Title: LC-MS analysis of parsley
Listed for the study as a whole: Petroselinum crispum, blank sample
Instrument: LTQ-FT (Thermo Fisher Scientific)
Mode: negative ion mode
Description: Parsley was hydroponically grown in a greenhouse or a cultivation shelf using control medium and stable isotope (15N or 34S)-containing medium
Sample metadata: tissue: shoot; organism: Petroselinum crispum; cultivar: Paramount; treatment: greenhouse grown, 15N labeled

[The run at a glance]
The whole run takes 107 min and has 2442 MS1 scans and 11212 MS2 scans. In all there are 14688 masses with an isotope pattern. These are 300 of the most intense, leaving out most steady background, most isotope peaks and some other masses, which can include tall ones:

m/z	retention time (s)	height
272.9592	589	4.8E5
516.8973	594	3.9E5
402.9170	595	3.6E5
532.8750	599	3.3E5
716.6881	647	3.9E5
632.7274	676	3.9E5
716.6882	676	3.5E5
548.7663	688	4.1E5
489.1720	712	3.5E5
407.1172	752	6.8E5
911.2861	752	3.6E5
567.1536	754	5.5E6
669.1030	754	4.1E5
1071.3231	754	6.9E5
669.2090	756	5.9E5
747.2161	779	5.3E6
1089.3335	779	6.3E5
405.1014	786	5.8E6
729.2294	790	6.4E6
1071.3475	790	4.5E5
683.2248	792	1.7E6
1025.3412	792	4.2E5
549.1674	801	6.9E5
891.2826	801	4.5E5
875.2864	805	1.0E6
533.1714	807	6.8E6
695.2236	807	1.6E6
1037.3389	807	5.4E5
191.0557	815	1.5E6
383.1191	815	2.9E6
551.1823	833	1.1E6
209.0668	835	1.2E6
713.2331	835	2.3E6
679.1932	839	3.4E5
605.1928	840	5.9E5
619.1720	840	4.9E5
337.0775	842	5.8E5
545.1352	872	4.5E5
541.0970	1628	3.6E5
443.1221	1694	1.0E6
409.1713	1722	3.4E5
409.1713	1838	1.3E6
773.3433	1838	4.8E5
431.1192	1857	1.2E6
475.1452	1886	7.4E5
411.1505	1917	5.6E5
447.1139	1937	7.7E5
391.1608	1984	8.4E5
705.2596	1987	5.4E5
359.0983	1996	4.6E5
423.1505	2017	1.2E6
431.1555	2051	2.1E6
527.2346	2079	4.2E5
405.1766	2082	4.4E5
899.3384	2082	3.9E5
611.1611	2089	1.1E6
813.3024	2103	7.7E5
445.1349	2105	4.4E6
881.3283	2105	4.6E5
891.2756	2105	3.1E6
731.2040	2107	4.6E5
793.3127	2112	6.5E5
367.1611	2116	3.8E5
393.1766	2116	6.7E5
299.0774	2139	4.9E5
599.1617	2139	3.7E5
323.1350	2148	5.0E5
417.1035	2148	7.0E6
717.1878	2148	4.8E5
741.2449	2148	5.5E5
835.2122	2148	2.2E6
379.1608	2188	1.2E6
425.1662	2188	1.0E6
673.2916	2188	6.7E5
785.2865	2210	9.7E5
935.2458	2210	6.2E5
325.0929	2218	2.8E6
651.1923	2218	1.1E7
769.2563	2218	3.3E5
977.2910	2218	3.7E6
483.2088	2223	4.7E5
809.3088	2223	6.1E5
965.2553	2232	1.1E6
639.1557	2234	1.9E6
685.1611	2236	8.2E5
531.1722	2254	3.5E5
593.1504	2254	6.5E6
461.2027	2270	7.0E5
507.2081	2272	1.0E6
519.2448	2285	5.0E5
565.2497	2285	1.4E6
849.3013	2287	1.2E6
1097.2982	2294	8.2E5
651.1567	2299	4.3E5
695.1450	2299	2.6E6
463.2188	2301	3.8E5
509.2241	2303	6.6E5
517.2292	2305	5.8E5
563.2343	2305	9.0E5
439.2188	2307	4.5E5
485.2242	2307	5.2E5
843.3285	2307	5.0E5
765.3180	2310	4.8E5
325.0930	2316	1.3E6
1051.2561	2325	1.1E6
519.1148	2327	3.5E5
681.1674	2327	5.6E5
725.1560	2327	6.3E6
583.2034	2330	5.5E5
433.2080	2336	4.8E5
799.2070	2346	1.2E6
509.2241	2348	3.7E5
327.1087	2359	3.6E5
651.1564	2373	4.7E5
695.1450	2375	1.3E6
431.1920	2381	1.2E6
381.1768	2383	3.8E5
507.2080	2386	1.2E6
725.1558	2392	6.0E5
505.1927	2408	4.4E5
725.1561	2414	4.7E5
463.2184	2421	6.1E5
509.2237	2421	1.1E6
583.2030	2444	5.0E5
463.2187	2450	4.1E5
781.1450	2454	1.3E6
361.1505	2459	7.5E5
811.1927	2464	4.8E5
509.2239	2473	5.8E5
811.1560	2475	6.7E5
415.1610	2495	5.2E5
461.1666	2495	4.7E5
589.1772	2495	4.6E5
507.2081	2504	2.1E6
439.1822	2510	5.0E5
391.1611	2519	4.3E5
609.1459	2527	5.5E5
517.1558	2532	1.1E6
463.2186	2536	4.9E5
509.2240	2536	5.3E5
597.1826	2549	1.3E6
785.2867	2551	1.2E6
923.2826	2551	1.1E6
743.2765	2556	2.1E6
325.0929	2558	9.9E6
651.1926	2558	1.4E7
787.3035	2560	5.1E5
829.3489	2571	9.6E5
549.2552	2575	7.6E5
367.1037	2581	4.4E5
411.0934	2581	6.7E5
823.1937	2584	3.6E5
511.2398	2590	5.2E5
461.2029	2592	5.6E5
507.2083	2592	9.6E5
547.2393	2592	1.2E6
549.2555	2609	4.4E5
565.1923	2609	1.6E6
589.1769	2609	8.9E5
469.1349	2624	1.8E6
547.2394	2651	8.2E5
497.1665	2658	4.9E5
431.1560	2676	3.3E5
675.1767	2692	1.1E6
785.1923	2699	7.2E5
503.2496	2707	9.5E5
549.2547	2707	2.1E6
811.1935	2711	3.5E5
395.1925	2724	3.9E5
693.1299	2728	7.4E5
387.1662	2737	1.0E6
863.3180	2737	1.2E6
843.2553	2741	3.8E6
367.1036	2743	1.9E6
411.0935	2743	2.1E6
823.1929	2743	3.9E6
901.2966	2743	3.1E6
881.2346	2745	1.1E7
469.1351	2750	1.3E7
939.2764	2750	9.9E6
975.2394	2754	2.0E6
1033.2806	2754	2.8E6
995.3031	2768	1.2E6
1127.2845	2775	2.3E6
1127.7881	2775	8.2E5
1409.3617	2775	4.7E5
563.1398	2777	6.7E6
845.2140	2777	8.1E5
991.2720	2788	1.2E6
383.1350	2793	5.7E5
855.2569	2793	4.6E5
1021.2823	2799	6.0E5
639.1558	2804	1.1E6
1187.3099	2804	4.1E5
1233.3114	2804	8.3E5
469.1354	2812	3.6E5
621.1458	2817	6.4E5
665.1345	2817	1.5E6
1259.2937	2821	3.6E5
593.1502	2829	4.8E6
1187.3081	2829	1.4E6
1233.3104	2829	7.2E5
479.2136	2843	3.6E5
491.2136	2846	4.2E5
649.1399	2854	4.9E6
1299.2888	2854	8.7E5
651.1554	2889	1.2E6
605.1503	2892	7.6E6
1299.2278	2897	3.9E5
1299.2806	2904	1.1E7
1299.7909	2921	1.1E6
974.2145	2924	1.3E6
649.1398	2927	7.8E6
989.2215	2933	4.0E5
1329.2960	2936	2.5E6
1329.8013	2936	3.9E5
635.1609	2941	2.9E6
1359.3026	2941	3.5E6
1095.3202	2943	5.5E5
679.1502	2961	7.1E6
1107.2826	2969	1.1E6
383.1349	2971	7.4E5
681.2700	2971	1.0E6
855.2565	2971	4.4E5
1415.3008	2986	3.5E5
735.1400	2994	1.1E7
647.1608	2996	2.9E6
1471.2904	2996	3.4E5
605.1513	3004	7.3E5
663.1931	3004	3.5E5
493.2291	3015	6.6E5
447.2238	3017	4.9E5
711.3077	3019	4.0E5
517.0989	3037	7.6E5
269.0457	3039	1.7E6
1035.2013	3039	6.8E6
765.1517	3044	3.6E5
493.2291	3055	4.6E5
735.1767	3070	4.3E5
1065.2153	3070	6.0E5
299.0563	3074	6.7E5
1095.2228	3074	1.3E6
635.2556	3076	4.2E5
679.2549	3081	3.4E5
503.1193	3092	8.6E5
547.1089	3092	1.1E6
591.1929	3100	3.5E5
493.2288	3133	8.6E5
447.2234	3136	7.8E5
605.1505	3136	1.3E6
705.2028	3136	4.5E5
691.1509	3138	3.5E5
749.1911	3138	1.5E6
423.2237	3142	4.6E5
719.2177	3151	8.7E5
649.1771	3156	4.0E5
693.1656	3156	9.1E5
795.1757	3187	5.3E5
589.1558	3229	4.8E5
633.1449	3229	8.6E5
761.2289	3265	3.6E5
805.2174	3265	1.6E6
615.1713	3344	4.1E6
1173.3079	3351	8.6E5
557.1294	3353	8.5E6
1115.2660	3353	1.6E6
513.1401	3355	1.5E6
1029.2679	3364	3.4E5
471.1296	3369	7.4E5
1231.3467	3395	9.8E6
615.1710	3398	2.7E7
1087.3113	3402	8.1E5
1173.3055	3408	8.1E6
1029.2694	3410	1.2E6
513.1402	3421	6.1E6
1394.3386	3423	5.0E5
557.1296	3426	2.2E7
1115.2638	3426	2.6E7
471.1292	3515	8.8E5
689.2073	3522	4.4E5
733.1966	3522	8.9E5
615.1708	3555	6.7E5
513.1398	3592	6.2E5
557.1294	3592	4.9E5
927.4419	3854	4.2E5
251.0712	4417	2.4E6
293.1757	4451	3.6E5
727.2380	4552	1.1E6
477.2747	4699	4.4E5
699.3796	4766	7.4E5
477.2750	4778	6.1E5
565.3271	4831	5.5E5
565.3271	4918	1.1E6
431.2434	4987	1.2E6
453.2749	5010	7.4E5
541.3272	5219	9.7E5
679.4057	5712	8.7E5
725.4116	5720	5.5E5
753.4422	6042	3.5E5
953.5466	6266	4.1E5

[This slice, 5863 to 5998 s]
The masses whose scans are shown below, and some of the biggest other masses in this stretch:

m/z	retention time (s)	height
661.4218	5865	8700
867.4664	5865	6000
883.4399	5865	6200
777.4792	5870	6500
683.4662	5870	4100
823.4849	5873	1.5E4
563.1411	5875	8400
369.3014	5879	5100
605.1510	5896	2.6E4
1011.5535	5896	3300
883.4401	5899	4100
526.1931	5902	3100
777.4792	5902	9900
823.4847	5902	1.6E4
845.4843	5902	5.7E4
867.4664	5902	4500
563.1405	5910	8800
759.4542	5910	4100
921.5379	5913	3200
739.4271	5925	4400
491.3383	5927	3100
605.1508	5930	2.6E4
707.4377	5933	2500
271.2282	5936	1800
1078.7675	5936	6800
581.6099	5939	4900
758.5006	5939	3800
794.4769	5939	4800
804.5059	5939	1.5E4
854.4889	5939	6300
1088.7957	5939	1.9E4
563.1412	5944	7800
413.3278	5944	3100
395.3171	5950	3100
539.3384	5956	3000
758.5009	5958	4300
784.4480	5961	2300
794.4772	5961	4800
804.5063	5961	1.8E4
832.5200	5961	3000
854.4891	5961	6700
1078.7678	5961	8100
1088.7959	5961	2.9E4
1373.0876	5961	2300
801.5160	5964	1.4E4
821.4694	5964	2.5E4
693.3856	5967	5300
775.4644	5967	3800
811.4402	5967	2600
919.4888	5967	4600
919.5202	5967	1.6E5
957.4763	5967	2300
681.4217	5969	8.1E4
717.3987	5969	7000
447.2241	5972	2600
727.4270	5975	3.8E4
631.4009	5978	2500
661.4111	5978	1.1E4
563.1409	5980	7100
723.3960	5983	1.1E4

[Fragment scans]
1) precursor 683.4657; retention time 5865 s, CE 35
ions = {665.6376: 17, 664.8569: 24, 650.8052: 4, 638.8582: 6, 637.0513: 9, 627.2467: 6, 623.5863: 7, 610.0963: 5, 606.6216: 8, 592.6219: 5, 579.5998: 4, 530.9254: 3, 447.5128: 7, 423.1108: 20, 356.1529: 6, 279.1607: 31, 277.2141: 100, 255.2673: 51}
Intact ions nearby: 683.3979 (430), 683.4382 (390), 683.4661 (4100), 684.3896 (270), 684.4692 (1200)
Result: Best ion formula, uncertain: C38H68O8P-. Some main peaks are unassigned, so the spectrum may be mixed.

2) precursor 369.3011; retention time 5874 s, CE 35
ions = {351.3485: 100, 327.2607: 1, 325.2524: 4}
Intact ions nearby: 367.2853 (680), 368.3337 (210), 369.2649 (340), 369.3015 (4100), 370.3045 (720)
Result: Best ion formula, uncertain: C22H41O4-. Some main peaks are unassigned, so the spectrum may be mixed.

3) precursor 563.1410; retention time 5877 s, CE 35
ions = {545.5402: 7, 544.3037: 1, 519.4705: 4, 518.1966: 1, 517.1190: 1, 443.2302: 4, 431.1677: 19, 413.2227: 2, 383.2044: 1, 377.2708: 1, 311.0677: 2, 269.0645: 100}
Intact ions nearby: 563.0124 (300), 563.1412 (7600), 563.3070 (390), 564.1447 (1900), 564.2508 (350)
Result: Composition C26H27O14-; not identified further. A better scan would help confirm this.

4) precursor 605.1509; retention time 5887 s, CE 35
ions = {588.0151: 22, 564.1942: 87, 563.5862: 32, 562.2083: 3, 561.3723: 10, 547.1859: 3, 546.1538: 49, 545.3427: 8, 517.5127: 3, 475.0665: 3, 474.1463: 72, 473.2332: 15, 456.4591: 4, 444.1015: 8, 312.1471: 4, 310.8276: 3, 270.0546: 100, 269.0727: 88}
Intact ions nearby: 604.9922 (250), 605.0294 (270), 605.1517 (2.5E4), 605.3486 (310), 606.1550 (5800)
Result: Best ion formula, uncertain: C28H29O15-. A better scan would help confirm this. Some main peaks are unassigned, so the spectrum may be mixed.

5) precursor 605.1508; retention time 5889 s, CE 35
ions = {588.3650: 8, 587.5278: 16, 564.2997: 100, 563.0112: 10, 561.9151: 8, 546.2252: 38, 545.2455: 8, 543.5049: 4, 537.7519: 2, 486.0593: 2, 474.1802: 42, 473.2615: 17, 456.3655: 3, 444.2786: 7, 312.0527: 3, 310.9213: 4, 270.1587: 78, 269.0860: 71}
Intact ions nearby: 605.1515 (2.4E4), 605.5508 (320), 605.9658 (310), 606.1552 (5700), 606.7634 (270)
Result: Best ion formula, uncertain: C28H29O15-. Some main peaks are unassigned, so the spectrum may be mixed.

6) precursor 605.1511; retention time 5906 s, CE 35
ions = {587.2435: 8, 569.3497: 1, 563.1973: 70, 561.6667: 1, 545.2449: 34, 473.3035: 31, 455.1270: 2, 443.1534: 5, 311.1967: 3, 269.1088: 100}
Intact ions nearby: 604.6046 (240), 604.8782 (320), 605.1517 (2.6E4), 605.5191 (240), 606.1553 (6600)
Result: Best ion formula, uncertain: C28H29O15-. A better scan would help confirm this. Some main peaks are unassigned, so the spectrum may be mixed.

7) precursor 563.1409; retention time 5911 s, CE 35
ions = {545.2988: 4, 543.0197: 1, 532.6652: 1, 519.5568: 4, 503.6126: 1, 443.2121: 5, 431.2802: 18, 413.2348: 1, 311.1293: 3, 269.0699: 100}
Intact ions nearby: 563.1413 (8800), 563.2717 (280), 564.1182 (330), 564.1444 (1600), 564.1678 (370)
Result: Composition C26H27O14-; not identified further. A better scan would help confirm this. Some main peaks are unassigned, so the spectrum may be mixed.

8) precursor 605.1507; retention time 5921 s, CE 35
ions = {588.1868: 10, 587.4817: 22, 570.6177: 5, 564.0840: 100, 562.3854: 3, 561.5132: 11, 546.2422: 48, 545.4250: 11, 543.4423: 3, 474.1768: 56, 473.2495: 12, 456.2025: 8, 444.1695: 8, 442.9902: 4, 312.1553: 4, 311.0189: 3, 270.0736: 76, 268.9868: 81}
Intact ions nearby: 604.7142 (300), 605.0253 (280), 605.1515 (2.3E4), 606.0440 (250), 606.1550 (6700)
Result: Best ion formula, uncertain: C28H29O15-. A better scan would help confirm this. Some main peaks are unassigned, so the spectrum may be mixed.

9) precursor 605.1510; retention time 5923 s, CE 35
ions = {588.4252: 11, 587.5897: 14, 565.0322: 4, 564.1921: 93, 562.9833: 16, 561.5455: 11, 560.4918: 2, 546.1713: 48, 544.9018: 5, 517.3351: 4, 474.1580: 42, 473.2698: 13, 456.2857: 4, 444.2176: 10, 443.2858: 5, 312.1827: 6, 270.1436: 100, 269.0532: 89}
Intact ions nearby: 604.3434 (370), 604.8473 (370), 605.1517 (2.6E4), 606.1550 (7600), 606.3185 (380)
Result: Best ion formula, uncertain: C28H29O15-. A better scan would help confirm this. Some main peaks are unassigned, so the spectrum may be mixed.

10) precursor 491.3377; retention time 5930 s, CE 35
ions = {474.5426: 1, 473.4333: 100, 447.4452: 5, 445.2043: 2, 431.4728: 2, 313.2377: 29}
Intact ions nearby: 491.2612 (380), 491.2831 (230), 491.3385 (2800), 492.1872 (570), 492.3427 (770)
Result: Best ion formula, uncertain: C29H47O6-. Some main peaks are unassigned, so the spectrum may be mixed.

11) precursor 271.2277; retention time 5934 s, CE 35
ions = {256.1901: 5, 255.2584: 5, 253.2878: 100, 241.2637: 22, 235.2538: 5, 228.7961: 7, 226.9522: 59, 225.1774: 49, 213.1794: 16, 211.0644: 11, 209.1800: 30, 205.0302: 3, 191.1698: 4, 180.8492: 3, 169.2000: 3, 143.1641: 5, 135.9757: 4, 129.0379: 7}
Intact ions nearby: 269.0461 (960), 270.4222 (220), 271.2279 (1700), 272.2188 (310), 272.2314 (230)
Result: Best ion formula, uncertain: C16H31O3-. Some main peaks are unassigned, so the spectrum may be mixed.

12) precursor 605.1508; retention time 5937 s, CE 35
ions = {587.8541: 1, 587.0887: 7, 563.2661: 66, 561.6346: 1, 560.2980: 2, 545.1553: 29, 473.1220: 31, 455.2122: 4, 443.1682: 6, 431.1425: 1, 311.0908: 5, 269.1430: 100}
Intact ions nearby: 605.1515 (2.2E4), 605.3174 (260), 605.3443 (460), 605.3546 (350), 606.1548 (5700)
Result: Best ion formula, uncertain: C28H29O15-. A better scan would help confirm this. Some main peaks are unassigned, so the spectrum may be mixed.

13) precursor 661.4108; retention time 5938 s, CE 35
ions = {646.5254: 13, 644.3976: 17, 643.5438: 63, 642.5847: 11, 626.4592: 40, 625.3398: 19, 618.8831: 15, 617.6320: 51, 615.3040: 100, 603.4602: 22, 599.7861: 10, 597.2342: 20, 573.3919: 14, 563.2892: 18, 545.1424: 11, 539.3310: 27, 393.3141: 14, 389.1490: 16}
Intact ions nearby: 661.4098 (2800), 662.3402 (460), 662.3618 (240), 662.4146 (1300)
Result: Best ion formula, uncertain: C41H57O7-. A better scan would help confirm this. Some main peaks are unassigned, so the spectrum may be mixed.

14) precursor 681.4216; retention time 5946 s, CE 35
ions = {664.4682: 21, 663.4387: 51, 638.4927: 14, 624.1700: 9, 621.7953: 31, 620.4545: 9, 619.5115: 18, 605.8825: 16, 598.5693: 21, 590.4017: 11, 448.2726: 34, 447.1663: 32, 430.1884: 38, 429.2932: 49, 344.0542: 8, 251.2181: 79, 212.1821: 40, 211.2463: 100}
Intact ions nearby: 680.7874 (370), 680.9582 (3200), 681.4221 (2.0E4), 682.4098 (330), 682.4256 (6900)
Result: Best ion formula, uncertain: C37H61O11-. A better scan would help confirm this. Some main peaks are unassigned, so the spectrum may be mixed.

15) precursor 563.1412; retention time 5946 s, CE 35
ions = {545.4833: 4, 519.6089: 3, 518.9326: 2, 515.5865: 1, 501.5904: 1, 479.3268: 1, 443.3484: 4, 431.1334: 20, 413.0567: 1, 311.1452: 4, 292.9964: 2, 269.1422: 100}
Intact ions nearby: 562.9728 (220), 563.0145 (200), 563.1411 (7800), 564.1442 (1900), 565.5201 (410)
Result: Composition C26H27O14-; not identified further. A better scan would help confirm this. Some main peaks are unassigned, so the spectrum may be mixed.

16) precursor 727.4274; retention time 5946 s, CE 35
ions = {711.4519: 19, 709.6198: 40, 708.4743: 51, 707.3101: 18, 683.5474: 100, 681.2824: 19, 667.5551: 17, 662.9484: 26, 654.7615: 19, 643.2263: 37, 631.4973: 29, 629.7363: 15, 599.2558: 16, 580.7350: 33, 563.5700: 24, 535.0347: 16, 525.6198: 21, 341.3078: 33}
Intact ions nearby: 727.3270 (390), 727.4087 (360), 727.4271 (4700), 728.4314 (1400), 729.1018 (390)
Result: Elutes with scan 14, and together they fit one molecule, C37H62O11, as [M-H]- there and [M+HCOO]- here. The ion is then C38H63O13-.

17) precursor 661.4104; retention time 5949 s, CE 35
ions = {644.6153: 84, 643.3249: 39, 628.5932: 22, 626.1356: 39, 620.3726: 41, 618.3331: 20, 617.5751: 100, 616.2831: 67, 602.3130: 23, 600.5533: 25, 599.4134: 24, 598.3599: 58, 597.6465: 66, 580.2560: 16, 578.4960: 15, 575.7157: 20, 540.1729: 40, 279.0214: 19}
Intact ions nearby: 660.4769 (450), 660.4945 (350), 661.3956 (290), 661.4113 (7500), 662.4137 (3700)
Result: Best ion formula, uncertain: C41H57O7-. A better scan would help confirm this. Some main peaks are unassigned, so the spectrum may be mixed.

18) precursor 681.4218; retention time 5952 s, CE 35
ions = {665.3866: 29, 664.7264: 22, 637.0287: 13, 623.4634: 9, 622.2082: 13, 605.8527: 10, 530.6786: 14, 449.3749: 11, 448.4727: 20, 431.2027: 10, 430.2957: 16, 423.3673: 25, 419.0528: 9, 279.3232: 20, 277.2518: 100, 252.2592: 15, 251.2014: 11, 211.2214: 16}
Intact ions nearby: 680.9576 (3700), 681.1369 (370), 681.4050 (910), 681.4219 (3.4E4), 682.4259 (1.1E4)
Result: Best ion formula, uncertain: C37H61O11-. A better scan would help confirm this.

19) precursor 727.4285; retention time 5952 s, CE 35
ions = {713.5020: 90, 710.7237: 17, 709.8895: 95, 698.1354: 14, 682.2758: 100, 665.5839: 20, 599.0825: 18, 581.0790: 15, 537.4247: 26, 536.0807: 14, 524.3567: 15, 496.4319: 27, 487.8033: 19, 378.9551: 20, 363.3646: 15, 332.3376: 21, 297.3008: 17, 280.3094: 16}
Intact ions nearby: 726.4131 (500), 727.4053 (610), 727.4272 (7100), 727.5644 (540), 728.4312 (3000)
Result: Appears at about the same time as scan 14, and the two masses fit one molecule, C37H62O11, as [M-H]- there and [M+HCOO]- here. The ion is then C38H63O13-.

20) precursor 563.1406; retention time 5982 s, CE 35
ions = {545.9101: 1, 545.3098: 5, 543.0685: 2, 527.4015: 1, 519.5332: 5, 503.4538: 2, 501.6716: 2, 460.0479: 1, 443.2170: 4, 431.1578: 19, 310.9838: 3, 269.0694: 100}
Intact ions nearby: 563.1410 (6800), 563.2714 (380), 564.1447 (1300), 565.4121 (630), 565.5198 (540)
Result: Best ion formula, uncertain: C26H27O14-. A better scan would help confirm this. Some main peaks are unassigned, so the spectrum may be mixed.

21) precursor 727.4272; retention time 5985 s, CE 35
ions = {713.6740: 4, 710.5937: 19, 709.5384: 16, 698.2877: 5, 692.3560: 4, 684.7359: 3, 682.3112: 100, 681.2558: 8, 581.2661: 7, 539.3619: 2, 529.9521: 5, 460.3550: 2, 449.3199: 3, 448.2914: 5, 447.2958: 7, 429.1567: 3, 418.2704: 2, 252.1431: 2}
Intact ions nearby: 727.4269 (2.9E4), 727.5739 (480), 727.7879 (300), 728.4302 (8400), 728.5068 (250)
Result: This mass peaks at the same time as that of scan 14, and together they fit one molecule, C37H62O11, as [M-H]- there and [M+HCOO]- here. So this ion is probably C38H63O13-.

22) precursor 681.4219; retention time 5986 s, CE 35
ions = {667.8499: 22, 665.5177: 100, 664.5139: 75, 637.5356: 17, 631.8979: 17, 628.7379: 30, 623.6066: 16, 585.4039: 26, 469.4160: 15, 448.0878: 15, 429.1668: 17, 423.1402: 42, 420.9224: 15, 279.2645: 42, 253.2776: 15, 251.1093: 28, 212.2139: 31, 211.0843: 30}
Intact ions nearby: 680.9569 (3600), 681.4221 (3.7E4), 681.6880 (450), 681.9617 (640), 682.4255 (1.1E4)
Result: Best ion formula, uncertain: C37H61O11-. A better scan would help confirm this. Some main peaks are unassigned, so the spectrum may be mixed.

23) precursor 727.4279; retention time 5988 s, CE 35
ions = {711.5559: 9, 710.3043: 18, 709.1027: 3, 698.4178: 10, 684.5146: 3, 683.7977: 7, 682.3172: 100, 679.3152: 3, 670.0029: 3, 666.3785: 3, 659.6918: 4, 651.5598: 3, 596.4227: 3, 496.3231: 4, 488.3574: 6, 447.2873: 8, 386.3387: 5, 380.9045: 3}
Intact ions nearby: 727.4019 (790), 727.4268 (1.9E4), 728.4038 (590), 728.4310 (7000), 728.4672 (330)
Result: This mass peaks at the same time as that of scan 14, and the two masses fit one molecule, C37H62O11, as [M-H]- there and [M+HCOO]- here. So this ion is probably C38H63O13-.

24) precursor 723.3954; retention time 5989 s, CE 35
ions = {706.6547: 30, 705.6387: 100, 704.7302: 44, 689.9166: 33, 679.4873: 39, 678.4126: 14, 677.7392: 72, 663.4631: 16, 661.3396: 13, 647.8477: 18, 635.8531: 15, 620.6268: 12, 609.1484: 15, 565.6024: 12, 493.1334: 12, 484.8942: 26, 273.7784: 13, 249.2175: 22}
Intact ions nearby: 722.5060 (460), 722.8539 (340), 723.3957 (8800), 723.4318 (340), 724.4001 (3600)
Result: Best ion formula, uncertain: C38H59O13-. Some main peaks are unassigned, so the spectrum may be mixed.

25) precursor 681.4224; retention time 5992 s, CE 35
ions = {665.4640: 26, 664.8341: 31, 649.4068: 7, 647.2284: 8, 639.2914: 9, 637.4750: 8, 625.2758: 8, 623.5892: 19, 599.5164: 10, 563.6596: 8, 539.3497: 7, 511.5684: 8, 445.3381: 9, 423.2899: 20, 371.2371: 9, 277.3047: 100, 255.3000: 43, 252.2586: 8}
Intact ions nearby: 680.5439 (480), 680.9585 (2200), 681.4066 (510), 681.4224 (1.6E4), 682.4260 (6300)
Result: Best ion formula, uncertain: C37H61O11-. A better scan would help confirm this. Some main peaks are unassigned, so the spectrum may be mixed.

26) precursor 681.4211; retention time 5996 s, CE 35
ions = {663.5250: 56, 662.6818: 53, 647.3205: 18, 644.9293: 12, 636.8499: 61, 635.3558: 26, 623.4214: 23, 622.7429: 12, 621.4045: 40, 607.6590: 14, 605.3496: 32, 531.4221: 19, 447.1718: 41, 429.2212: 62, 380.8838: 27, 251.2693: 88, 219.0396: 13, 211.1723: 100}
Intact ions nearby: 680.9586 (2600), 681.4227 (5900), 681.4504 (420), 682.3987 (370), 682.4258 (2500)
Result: Best ion formula, uncertain: C37H61O11-. A better scan would help confirm this. Some main peaks are unassigned, so the spectrum may be mixed.

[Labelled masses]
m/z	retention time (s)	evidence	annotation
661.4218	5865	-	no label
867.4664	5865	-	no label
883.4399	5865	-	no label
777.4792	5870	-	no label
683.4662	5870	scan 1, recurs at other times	tentatively C38H68O8P- (the spectrum may be mixed) (perhaps background, or a peak's tail)
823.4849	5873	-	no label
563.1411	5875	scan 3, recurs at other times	probably C26H27O14- (perhaps background, or a peak's tail)
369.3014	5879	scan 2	tentatively C22H41O4- (the spectrum may be mixed)
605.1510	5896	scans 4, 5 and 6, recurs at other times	tentatively C28H29O15- (the spectrum may be mixed) (perhaps background, or a peak's tail)
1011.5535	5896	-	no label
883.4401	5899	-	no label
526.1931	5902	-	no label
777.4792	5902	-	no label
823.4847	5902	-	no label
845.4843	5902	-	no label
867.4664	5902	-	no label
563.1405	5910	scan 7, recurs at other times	probably C26H27O14- (the spectrum may be mixed) (perhaps background, or a peak's tail)
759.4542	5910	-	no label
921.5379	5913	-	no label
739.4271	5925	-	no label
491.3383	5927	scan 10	tentatively C29H47O6- (the spectrum may be mixed)
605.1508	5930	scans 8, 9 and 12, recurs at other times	tentatively C28H29O15- (the spectrum may be mixed) (perhaps background, or a peak's tail)
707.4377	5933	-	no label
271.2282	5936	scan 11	tentatively C16H31O3- (the spectrum may be mixed)
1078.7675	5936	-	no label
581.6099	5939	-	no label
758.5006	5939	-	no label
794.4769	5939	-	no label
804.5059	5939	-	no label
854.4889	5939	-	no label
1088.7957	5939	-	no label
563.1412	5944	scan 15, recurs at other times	probably C26H27O14- (the spectrum may be mixed) (perhaps background, or a peak's tail)
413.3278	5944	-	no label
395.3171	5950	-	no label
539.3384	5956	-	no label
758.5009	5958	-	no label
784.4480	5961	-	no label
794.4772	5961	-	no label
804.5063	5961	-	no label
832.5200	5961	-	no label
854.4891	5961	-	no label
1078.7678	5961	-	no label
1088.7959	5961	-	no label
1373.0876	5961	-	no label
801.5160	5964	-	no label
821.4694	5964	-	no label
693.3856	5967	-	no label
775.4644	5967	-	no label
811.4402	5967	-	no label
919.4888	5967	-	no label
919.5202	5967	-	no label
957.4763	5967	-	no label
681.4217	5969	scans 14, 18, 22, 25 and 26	tentatively C37H61O11- (the spectrum may be mixed), which with 727.4270 and 717.3987 fits [M-H]- of C37H62O11
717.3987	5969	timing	probably [M+Cl]- of the molecule that gives 681.4217 (tentatively C37H62O11)
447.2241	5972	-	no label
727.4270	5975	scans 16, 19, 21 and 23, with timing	probably [M+HCOO]- of the molecule that gives 681.4217 (tentatively C37H62O11)
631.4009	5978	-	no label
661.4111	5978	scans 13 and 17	tentatively C41H57O7- (the spectrum may be mixed)
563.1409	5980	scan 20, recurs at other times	tentatively C26H27O14- (the spectrum may be mixed) (perhaps background, or a peak's tail)
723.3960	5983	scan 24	tentatively C38H59O13- (the spectrum may be mixed)

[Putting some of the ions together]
- At 5969 s, 3 masses probably come from one molecule, C37H62O11: 681.4217 [M-H]-, 727.4270 [M+HCOO]- and 717.3987 [M+Cl]-.